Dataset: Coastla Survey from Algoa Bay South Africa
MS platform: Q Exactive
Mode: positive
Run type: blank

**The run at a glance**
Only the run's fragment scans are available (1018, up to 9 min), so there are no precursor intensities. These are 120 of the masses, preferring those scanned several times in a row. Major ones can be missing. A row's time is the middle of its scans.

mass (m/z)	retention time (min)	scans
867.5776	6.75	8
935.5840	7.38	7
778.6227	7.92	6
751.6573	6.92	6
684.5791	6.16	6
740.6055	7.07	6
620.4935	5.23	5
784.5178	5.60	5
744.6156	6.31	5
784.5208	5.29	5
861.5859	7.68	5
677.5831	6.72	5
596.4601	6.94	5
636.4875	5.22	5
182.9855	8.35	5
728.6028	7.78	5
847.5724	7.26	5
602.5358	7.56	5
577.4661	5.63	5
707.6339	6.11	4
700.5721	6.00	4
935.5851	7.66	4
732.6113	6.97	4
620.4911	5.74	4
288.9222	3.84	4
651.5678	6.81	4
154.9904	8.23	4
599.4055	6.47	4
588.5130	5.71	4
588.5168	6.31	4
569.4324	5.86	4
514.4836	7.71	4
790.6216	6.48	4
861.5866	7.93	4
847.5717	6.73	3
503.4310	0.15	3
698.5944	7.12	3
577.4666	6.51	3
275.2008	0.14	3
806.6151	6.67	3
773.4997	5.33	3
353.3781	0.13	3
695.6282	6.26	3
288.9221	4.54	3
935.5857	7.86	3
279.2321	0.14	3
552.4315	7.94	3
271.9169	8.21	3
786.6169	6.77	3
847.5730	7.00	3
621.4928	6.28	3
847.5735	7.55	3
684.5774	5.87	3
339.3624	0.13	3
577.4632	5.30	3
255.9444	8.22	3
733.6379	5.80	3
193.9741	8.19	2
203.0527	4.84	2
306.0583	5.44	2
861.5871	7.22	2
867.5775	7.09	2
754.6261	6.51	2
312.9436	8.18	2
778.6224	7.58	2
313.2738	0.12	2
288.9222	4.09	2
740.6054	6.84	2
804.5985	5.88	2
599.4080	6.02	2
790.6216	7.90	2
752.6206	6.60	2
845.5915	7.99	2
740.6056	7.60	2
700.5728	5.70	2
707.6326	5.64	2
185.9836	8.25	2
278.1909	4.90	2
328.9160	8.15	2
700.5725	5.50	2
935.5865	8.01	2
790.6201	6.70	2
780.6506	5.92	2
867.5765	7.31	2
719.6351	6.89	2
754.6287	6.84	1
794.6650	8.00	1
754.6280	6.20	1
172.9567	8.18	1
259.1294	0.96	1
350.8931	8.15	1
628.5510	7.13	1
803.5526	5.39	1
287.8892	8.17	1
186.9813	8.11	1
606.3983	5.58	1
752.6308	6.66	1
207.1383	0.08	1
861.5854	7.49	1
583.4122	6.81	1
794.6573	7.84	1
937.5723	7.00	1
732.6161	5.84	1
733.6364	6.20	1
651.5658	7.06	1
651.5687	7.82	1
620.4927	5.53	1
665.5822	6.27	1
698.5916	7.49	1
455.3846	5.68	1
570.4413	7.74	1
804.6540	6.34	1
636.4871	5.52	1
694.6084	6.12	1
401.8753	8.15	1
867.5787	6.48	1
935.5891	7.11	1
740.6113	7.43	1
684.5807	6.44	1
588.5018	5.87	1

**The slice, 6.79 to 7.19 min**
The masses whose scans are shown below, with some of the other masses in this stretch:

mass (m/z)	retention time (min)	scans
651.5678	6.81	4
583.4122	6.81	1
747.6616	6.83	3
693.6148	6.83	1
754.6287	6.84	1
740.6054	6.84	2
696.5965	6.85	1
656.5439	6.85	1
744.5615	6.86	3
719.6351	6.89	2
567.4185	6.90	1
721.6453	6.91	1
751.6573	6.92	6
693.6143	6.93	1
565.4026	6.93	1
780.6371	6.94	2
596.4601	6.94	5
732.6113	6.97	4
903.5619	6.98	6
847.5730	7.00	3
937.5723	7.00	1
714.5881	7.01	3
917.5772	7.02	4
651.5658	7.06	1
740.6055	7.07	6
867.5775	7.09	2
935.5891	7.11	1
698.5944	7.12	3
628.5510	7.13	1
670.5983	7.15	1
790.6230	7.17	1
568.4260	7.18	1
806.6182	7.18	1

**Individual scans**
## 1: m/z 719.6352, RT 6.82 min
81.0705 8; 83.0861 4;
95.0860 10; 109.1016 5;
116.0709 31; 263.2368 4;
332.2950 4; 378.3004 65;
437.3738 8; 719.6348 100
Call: Small ions: 116.0709 C5H10NO2+, 109.1016 C8H13+, 95.0860 C7H11+, 83.0861 C6H11+, 81.0705 C6H9+.

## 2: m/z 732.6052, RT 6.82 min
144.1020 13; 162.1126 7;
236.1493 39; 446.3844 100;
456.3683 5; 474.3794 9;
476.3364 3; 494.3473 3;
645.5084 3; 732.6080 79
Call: Small ions: 162.1126 C7H16NO3+, 144.1020 C7H14NO2+.

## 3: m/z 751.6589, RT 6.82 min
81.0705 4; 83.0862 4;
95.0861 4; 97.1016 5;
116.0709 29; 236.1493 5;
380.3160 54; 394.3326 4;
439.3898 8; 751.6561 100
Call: Small ions: 116.0709 C5H10NO2+, 97.1016 C7H13+, 95.0861 C7H11+, 83.0862 C6H11+, 81.0705 C6H9+.

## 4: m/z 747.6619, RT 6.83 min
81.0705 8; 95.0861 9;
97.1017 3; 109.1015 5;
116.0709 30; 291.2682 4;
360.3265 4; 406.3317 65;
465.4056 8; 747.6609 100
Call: Small ions: 116.0709 C5H10NO2+, 109.1015 C8H13+, 97.1017 C7H13+, 95.0861 C7H11+, 81.0705 C6H9+. Tentative formulas, best first: C46H87N2O5+, score 0.22.

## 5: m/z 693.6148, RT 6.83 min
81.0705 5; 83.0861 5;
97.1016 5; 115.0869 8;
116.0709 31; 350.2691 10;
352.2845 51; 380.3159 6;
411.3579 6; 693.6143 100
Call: Small ions: 116.0709 C5H10NO2+, 115.0869 C5H11N2O+, 97.1016 C7H13+, 83.0861 C6H11+, 81.0705 C6H9+. Tentative formulas, best first: C42H81N2O5+, score 0.31.

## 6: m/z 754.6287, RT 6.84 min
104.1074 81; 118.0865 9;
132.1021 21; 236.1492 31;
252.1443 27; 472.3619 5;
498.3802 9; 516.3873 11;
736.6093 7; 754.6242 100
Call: Small ions: 132.1021 C6H14NO2+, 118.0865 C5H12NO2+, 104.1074 C5H14NO+. Often a marker: 104.1074 (choline); isomers are possible. Tentative formulas, best first: C43H84N3O7+, score 0.12.

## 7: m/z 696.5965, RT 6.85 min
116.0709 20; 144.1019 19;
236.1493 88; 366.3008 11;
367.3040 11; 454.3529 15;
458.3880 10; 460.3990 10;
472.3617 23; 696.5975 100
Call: Small ions: 144.1019 C7H14NO2+, 116.0709 C5H10NO2+.

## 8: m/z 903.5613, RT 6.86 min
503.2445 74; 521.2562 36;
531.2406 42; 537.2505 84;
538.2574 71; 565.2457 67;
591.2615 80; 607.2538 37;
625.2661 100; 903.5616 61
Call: C55H75N4O7+; most likely C55H74N4O7 as [M+H]+. No structure assigned. Estimated probability 0.96. Likely class: Tetrapyrroles and derivatives.
Fragment ions:
  537.2505 C32H33N4O4+
  538.2574 C29H36N3O7+
  565.2457 C33H33N4O5+
  591.2615 C35H35N4O5+
  625.2661 C35H37N4O7+
  903.5616 C55H75N4O7+ (precursor)

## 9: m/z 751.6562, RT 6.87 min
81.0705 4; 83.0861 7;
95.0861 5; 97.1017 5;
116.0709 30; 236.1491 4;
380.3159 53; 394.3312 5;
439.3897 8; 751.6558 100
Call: Small ions: 116.0709 C5H10NO2+, 97.1017 C7H13+, 95.0861 C7H11+, 83.0861 C6H11+, 81.0705 C6H9+. Tentative formulas, best first: C45H87N2O6+, score 0.39.

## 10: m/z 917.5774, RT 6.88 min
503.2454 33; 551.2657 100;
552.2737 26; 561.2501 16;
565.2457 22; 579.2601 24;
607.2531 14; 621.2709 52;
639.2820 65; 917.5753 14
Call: Ion formula probably C56H77N4O7+. Estimated probability 0.54.
Fragment ions:
  551.2657 C33H35N4O4+
  561.2501 C34H33N4O4+
  565.2457 C33H33N4O5+
  579.2601 C34H35N4O5+
  621.2709 C36H37N4O6+
  639.2820 C36H39N4O7+
  917.5753 C56H77N4O7+ (precursor)
Candidates for C56H76N4O7 [M+H]+, with the chance of each:
  C=Cc1c(C)c2cc3nc(c4c5nc(cc6[nH]c(cc1[nH]2)c(C)c6CC)C(C)=C5C(=O)OC4(OC)C(=O)OC)C(CCC(=O)OCC=C(C)CCCC(C)CCCC(C)CCCC(C)C)C3C, p=18%
  C=Cc1c2[nH]c(c1C)C=C1N=C(C(=C(O)C(=O)OC)C3=NC(=CC4=NC(=C2)C(C)=C4CC)C(C)=C3C(=O)OC)C(CCC(=O)OCC=C(C)CCCC(C)CCCC(C)CCCC(C)C)C1C, p=4%
  other, p=78%

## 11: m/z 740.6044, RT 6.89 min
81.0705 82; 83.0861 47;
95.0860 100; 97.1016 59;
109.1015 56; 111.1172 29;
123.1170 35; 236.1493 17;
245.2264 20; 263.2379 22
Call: Small ions: 111.1172 C8H15+, 109.1015 C8H13+, 97.1016 C7H13+, 95.0860 C7H11+, 83.0861 C6H11+, 81.0705 C6H9+. Tentative formulas, best first: C43H82NO8+, score 0.45.

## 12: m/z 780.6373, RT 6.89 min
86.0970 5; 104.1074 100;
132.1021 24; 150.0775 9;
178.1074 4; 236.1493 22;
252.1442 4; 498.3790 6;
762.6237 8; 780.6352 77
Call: Ion formula probably C46H86NO8+. A better scan would help confirm this. Estimated probability 0.65.
Fragment ions:
  86.0970 C5H12N+
  104.1074 C5H14NO+
  132.1021 C6H14NO2+
  178.1074 C7H16NO4+
  236.1493 C10H22NO5+
  252.1442 C10H22NO6+
  498.3790 C28H52NO6+
  762.6237 C46H84NO7+ loss of H2O
  780.6352 C46H86NO8+ (precursor)

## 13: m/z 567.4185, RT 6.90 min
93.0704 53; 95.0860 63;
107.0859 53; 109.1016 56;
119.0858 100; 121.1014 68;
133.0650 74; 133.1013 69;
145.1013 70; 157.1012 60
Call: C40H55O2+; most likely C40H54O2 as [M+H]+. No structure assigned. Estimated probability 0.93.
Fragment ions:
  93.0704 C7H9+
  95.0860 C7H11+
  107.0859 C8H11+
  109.1016 C8H13+
  119.0858 C9H11+
  133.0650 C9H9O+
  133.1013 C10H13+
  145.1013 C11H13+
  157.1012 C12H13+
Candidates for C40H54O2 [M+H]+, with the chance of each:
  3'-Hydroxyechinenone, CC(C=CC=C(C)C=CC1=C(C)CC(O)CC1(C)C)=CC=CC=C(C)C=CC=C(C)C=CC1=C(C)C(=O)CCC1(C)C, p=17%
  4'-hydroxyechinenone, CC(C=CC=C(C)C=CC1=C(C)C(=O)CCC1(C)C)=CC=CC=C(C)C=CC=C(C)C=CC1=C(C)C(O)CCC1(C)C, p=10%
  CC(C=CC=C(C)C=CC1=C(C)C(=O)CCC1(C)C)=CC=CC=C(C)C=CC=C(C)C=CC1=C(C)CCC(O)C1(C)C, p=4%
  other, p=69%

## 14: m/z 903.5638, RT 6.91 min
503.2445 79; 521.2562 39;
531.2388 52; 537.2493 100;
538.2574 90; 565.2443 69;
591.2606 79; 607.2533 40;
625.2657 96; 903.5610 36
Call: C55H75N4O7+; most likely C55H74N4O7 as [M+H]+. No structure assigned. Estimated probability 0.96. Likely class: Tetrapyrroles and derivatives.
Fragment ions:
  537.2493 C32H33N4O4+
  538.2574 C29H36N3O7+
  565.2443 C33H33N4O5+
  591.2606 C35H35N4O5+
  625.2657 C35H37N4O7+
  903.5610 C55H75N4O7+ (precursor)

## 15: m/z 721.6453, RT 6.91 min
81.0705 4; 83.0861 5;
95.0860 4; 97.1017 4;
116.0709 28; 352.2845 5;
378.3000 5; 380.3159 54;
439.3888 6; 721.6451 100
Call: Tentative formulas, best first: C44H85N2O5+, score 0.62. Assuming C44H85N2O5+: fragments: 439.3888 C26H51N2O3+, 380.3159 C23H42NO3+, 378.3000 C23H40NO3+, 352.2845 C21H38NO3+, 116.0709 C5H10NO2+, 97.1017 C7H13+, 95.0860 C7H11+, 83.0861 C6H11+, 81.0705 C6H9+.

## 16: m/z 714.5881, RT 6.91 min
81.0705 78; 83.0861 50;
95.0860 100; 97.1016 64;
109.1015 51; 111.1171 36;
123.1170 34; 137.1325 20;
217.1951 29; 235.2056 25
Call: Tentatively 2,3-diacetyloxypropyl 12-hexadecanoyloxyoctadecanoate, CCCCCCCCCCCCCCCC(=O)OC(CCCCCC)CCCCCCCCCCC(=O)OCC(COC(C)=O)OC(C)=O or a related isomer (C41H76O8, [M+NH4]+). Estimated probability 0.51.
Fragment ions:
  81.0705 C6H9+
  83.0861 C6H11+
  95.0860 C7H11+
  97.1016 C7H13+
  109.1015 C8H13+
  111.1171 C8H15+
  137.1325 C10H17+
  217.1951 C16H25+
  235.2056 C16H27O+

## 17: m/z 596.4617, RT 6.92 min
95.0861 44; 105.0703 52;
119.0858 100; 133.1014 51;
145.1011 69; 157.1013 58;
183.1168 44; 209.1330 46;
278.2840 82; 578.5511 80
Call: Small ions: 157.1013 C12H13+, 145.1011 C11H13+, 133.1014 C10H13+, 119.0858 C9H11+, 105.0703 C8H9+, 95.0861 C7H11+.

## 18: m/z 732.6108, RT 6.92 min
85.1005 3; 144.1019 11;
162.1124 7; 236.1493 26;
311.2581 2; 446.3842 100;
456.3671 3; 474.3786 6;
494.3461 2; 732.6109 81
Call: Small ions: 162.1124 C7H16NO3+, 144.1019 C7H14NO2+. Tentative formulas, best first: C45H82NO6+, score 0.26.

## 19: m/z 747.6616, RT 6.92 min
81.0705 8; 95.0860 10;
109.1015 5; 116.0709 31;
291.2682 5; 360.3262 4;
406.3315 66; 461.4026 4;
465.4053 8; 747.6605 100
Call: Small ions: 116.0709 C5H10NO2+, 109.1015 C8H13+, 95.0860 C7H11+, 81.0705 C6H9+. Tentative formulas, best first: C46H87N2O5+, score 0.29.

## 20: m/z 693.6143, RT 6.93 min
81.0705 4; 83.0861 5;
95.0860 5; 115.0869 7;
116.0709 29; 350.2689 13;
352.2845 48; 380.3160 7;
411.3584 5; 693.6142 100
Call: Small ions: 116.0709 C5H10NO2+, 115.0869 C5H11N2O+, 95.0860 C7H11+, 83.0861 C6H11+, 81.0705 C6H9+. Tentative formulas, best first: C42H81N2O5+, score 0.47.

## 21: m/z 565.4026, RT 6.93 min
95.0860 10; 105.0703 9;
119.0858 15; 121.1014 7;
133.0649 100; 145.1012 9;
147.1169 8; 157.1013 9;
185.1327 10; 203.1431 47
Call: C40H52O2, seen as [M+H]+. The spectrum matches Canthaxanthin (Euglenanone), CC(C=CC=C(C)C=CC1=C(C)C(=O)CCC1(C)C)=CC=CC=C(C)C=CC=C(C)C=CC1=C(C)C(=O)CCC1(C)C (MSI level 2). Compound class: Prenol lipids.
Fragment ions:
  95.0860 C7H11+
  105.0703 C8H9+
  119.0858 C9H11+
  133.0649 C9H9O+
  145.1012 C11H13+
  147.1169 C11H15+
  157.1013 C12H13+
  185.1327 C14H17+
  203.1431 C14H19O+

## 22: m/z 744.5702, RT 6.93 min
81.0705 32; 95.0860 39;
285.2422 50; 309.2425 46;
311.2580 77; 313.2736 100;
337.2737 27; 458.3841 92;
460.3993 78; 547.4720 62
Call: Small ions: 95.0860 C7H11+, 81.0705 C6H9+.

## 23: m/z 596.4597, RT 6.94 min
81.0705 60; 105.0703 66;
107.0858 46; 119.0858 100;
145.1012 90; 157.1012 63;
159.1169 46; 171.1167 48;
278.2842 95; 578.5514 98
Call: Small ions: 171.1167 C13H15+, 159.1169 C12H15+, 157.1012 C12H13+, 145.1012 C11H13+, 119.0858 C9H11+, 107.0858 C8H11+, 105.0703 C8H9+, 81.0705 C6H9+.

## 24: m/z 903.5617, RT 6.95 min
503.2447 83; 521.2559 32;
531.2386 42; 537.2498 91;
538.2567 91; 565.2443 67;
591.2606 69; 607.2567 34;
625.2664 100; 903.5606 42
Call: Tentatively C=Cc1c(C)c2cc3nc(c4c5nc(cc6[nH]c(cc1[nH]2)c(C)c6CC)C(C)=C5C(=O)OC4(O)C(=O)OC)C(CCC(=O)OCC=C(C)CCCC(C)CCCC(C)CCCC(C)C)C3C or a related isomer (C55H74N4O7, [M+H]+). Estimated probability 0.59.
Fragment ions:
  537.2498 C32H33N4O4+
  538.2567 C29H36N3O7+
  565.2443 C33H33N4O5+
  591.2606 C35H35N4O5+
  607.2567 C35H35N4O6+
  625.2664 C35H37N4O7+
  903.5606 C55H75N4O7+ (precursor)

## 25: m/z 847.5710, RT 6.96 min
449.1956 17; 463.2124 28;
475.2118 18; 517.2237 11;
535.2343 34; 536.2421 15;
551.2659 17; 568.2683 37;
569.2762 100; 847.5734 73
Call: Tentatively COC(=O)C1C(=O)c2c3[nH]c(c2C)C=c2[nH]c(c(C)c2C)=Cc2[nH]c(c(C)c2C)C=C2NC(=C31)C(CCC(=O)OCC=C(C)CCCC(C)CCCC(C)CCCC(C)C)C2C or a related isomer (C53H74N4O5, [M+H]+). Estimated probability 0.51. Likely class: Tetrapyrroles and derivatives.
Fragment ions:
  449.1956 C25H27N3O5+•
  463.2124 C29H27N4O2+
  475.2118 C27H29N3O5+•
  535.2343 C32H31N4O4+
  551.2659 C33H35N4O4+
  568.2683 C33H36N4O5+•
  569.2762 C33H37N4O5+
  847.5734 C53H75N4O5+ (precursor)

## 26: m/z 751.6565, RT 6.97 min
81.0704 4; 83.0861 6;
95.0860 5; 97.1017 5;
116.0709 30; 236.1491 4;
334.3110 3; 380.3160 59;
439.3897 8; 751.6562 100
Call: Small ions: 116.0709 C5H10NO2+, 97.1017 C7H13+, 95.0860 C7H11+, 83.0861 C6H11+, 81.0704 C6H9+.

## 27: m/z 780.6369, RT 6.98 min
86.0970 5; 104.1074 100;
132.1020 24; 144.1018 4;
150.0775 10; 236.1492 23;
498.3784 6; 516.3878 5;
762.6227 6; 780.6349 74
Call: C46H86NO8+; most likely C46H85NO8 as [M+H]+. No structure assigned. Estimated probability 0.71.
Fragment ions:
  86.0970 C5H12N+
  104.1074 C5H14NO+
  132.1020 C6H14NO2+
  144.1018 C7H14NO2+
  236.1492 C10H22NO5+
  498.3784 C28H52NO6+
  780.6349 C46H86NO8+ (precursor)

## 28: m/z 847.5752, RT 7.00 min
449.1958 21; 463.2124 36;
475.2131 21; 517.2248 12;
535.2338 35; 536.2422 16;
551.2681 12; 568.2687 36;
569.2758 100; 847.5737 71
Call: Tentatively COC(=O)C1C(=O)c2c3[nH]c(c2C)C=c2[nH]c(c(C)c2C)=Cc2[nH]c(c(C)c2C)C=C2NC(=C31)C(CCC(=O)OCC=C(C)CCCC(C)CCCC(C)CCCC(C)C)C2C or a related isomer (C53H74N4O5, [M+H]+). Estimated probability 0.51.
Fragment ions:
  449.1958 C25H27N3O5+•
  463.2124 C29H27N4O2+
  475.2131 C30H27N4O2+
  517.2248 C34H31NO4+•
  535.2338 C32H31N4O4+
  568.2687 C33H36N4O5+•
  569.2758 C33H37N4O5+
  847.5737 C53H75N4O5+ (precursor)

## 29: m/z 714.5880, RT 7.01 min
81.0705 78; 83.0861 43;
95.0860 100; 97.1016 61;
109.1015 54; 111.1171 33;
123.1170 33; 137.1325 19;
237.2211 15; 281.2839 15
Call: Tentatively 2,3-diacetyloxypropyl 12-hexadecanoyloxyoctadecanoate, CCCCCCCCCCCCCCCC(=O)OC(CCCCCC)CCCCCCCCCCC(=O)OCC(COC(C)=O)OC(C)=O or a related isomer (C41H76O8, [M+NH4]+). Estimated probability 0.51.
Fragment ions:
  81.0705 C6H9+
  83.0861 C6H11+
  95.0860 C7H11+
  97.1016 C7H13+
  109.1015 C8H13+
  111.1171 C8H15+
  137.1325 C10H17+
  237.2211 C16H29O+
  281.2839 C19H37O+

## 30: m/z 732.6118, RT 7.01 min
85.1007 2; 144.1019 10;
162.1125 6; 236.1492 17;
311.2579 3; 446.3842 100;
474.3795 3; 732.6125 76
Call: Tentative formulas, best first: C45H82NO6+, score 0.69. Assuming C45H82NO6+: fragment formulas: 446.3842 C25H52NO5+, 236.1492 C10H22NO5+, 162.1125 C7H16NO3+.

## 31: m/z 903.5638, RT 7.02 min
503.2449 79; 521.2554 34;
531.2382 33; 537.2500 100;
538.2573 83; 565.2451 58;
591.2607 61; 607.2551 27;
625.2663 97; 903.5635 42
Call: Tentatively C=Cc1c(C)c2cc3nc(c4c5nc(cc6[nH]c(cc1[nH]2)c(C)c6CC)C(C)=C5C(=O)OC4(O)C(=O)OC)C(CCC(=O)OCC=C(C)CCCC(C)CCCC(C)CCCC(C)C)C3C or a related isomer (C55H74N4O7, [M+H]+). Estimated probability 0.59.
Fragment ions:
  537.2500 C32H33N4O4+
  538.2573 C29H36N3O7+
  565.2451 C33H33N4O5+
  591.2607 C35H35N4O5+
  607.2551 C35H35N4O6+
  625.2663 C35H37N4O7+
  903.5635 C55H75N4O7+ (precursor)

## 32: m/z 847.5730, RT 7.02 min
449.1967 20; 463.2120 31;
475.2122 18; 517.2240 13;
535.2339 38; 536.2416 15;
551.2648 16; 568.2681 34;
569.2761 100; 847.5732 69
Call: Tentatively COC(=O)C1C(=O)c2c3[nH]c(c2C)C=c2[nH]c(c(C)c2C)=Cc2[nH]c(c(C)c2C)C=C2NC(=C31)C(CCC(=O)OCC=C(C)CCCC(C)CCCC(C)CCCC(C)C)C2C or a related isomer (C53H74N4O5, [M+H]+). Estimated probability 0.51.
Fragment ions:
  449.1967 C28H25N4O2+
  463.2120 C29H27N4O2+
  475.2122 C30H27N4O2+
  517.2240 C34H31NO4+•
  535.2339 C32H31N4O4+
  536.2416 C32H32N4O4+•
  551.2648 C33H35N4O4+
  568.2681 C33H36N4O5+•
  569.2761 C33H37N4O5+
  847.5732 C53H75N4O5+ (precursor)

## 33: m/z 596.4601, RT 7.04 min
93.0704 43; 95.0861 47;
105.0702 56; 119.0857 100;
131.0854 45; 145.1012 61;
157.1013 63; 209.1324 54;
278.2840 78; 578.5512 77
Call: Small ions: 157.1013 C12H13+, 145.1012 C11H13+, 131.0854 C10H11+, 119.0857 C9H11+, 105.0702 C8H9+, 95.0861 C7H11+, 93.0704 C7H9+.

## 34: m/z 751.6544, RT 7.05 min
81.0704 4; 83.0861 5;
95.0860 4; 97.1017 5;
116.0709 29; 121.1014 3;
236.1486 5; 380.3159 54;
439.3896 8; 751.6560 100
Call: Small ions: 116.0709 C5H10NO2+, 97.1017 C7H13+, 95.0860 C7H11+, 83.0861 C6H11+, 81.0704 C6H9+. Tentative formulas, best first: C45H87N2O6+, score 0.33.

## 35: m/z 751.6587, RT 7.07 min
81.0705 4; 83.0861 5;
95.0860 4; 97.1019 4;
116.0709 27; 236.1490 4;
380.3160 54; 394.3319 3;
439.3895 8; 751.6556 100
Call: Small ions: 116.0709 C5H10NO2+, 97.1019 C7H13+, 95.0860 C7H11+, 83.0861 C6H11+, 81.0705 C6H9+.

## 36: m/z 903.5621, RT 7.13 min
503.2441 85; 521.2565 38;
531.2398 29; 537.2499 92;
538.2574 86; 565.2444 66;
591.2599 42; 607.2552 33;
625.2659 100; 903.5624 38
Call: Tentatively C=Cc1c(C)c2cc3nc(c4c5nc(cc6[nH]c(cc1[nH]2)c(C)c6CC)C(C)=C5C(=O)OC4(O)C(=O)OC)C(CCC(=O)OCC=C(C)CCCC(C)CCCC(C)CCCC(C)C)C3C or a related isomer (C55H74N4O7, [M+H]+). Estimated probability 0.60.
Fragment ions:
  521.2565 C32H33N4O3+
  537.2499 C32H33N4O4+
  538.2574 C29H36N3O7+
  565.2444 C33H33N4O5+
  591.2599 C35H35N4O5+
  607.2552 C35H35N4O6+
  625.2659 C35H37N4O7+
  903.5624 C55H75N4O7+ (precursor)

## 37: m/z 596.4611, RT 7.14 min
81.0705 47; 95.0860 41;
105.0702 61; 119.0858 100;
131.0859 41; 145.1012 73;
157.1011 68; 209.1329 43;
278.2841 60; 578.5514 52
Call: Small ions: 157.1011 C12H13+, 145.1012 C11H13+, 131.0859 C10H11+, 119.0858 C9H11+, 105.0702 C8H9+, 95.0860 C7H11+, 81.0705 C6H9+.

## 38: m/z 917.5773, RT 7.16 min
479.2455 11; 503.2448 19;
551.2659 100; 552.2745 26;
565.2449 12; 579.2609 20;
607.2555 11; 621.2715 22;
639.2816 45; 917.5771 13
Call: Ion formula probably C56H77N4O7+. Estimated probability 0.68.
Fragment ions:
  479.2455 C30H31N4O2+
  551.2659 C33H35N4O4+
  552.2745 C35H38NO5+
  565.2449 C33H33N4O5+
  579.2609 C34H35N4O5+
  607.2555 C35H35N4O6+
  621.2715 C36H37N4O6+
  639.2816 C36H39N4O7+
  917.5771 C56H77N4O7+ (precursor)
Candidates for C56H76N4O7 [M+H]+, with the chance of each:
  C=Cc1c(C)c2cc3nc(c4c5nc(cc6[nH]c(cc1[nH]2)c(C)c6CC)C(C)=C5C(=O)OC4(OC)C(=O)OC)C(CCC(=O)OCC=C(C)CCCC(C)CCCC(C)CCCC(C)C)C3C, p=16%
  C=Cc1c2[nH]c(c1C)C=C1N=C(C(=C(O)C(=O)OC)C3=NC(=CC4=NC(=C2)C(C)=C4CC)C(C)=C3C(=O)OC)C(CCC(=O)OCC=C(C)CCCC(C)CCCC(C)CCCC(C)C)C1C, p=6%
  other, p=78%

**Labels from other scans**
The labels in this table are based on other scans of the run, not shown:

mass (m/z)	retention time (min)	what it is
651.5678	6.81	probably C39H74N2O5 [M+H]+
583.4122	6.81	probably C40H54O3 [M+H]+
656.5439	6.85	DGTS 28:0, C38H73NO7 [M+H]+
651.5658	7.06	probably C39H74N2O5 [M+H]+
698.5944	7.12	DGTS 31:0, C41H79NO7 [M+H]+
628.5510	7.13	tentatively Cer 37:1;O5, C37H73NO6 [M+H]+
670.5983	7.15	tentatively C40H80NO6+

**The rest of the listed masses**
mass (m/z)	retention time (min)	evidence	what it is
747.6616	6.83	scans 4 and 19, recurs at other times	not assigned (perhaps background, or a peak's tail)
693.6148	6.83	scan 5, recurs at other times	not assigned (perhaps background, or a peak's tail)
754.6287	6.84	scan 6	not assigned
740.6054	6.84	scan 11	not assigned
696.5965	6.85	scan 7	not assigned
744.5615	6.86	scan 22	not assigned
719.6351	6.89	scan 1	not assigned
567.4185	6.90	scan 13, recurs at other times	probably C40H54O2 [M+H]+ (perhaps background, or a peak's tail)
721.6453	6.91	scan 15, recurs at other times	not assigned (perhaps background, or a peak's tail)
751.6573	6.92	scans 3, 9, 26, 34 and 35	not assigned
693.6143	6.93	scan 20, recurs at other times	not assigned (perhaps background, or a peak's tail)
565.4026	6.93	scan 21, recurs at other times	putatively Canthaxanthin (Euglenanone), C40H52O2 [M+H]+ (perhaps background, or a peak's tail)
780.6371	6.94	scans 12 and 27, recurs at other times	probably C46H85NO8 [M+H]+ (perhaps background, or a peak's tail)
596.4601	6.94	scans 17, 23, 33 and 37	not assigned
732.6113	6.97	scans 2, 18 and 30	not assigned
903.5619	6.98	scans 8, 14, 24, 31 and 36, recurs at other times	tentatively C=Cc1c(C)c2cc3nc(c4c5nc(cc6[nH]c(cc1[nH]2)c(C)c6CC)C(C)=C5C(=O)OC4(O)C(=O)OC)C(CCC(=O)OCC=C(C)CCCC(C)CCCC(C)CCCC(C)C)C3C or an isomer, C55H74N4O7 [M+H]+ (perhaps background, or a peak's tail)
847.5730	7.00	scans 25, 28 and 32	tentatively COC(=O)C1C(=O)c2c3[nH]c(c2C)C=c2[nH]c(c(C)c2C)=Cc2[nH]c(c(C)c2C)C=C2NC(=C31)C(CCC(=O)OCC=C(C)CCCC(C)CCCC(C)CCCC(C)C)C2C or an isomer, C53H74N4O5 [M+H]+
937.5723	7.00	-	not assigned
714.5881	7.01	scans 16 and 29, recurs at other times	tentatively 2,3-diacetyloxypropyl 12-hexadecanoyloxyoctadecanoate or an isomer, C41H76O8 [M+NH4]+ (perhaps background, or a peak's tail)
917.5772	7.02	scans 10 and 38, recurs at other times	tentatively C56H77N4O7+ (perhaps background, or a peak's tail)
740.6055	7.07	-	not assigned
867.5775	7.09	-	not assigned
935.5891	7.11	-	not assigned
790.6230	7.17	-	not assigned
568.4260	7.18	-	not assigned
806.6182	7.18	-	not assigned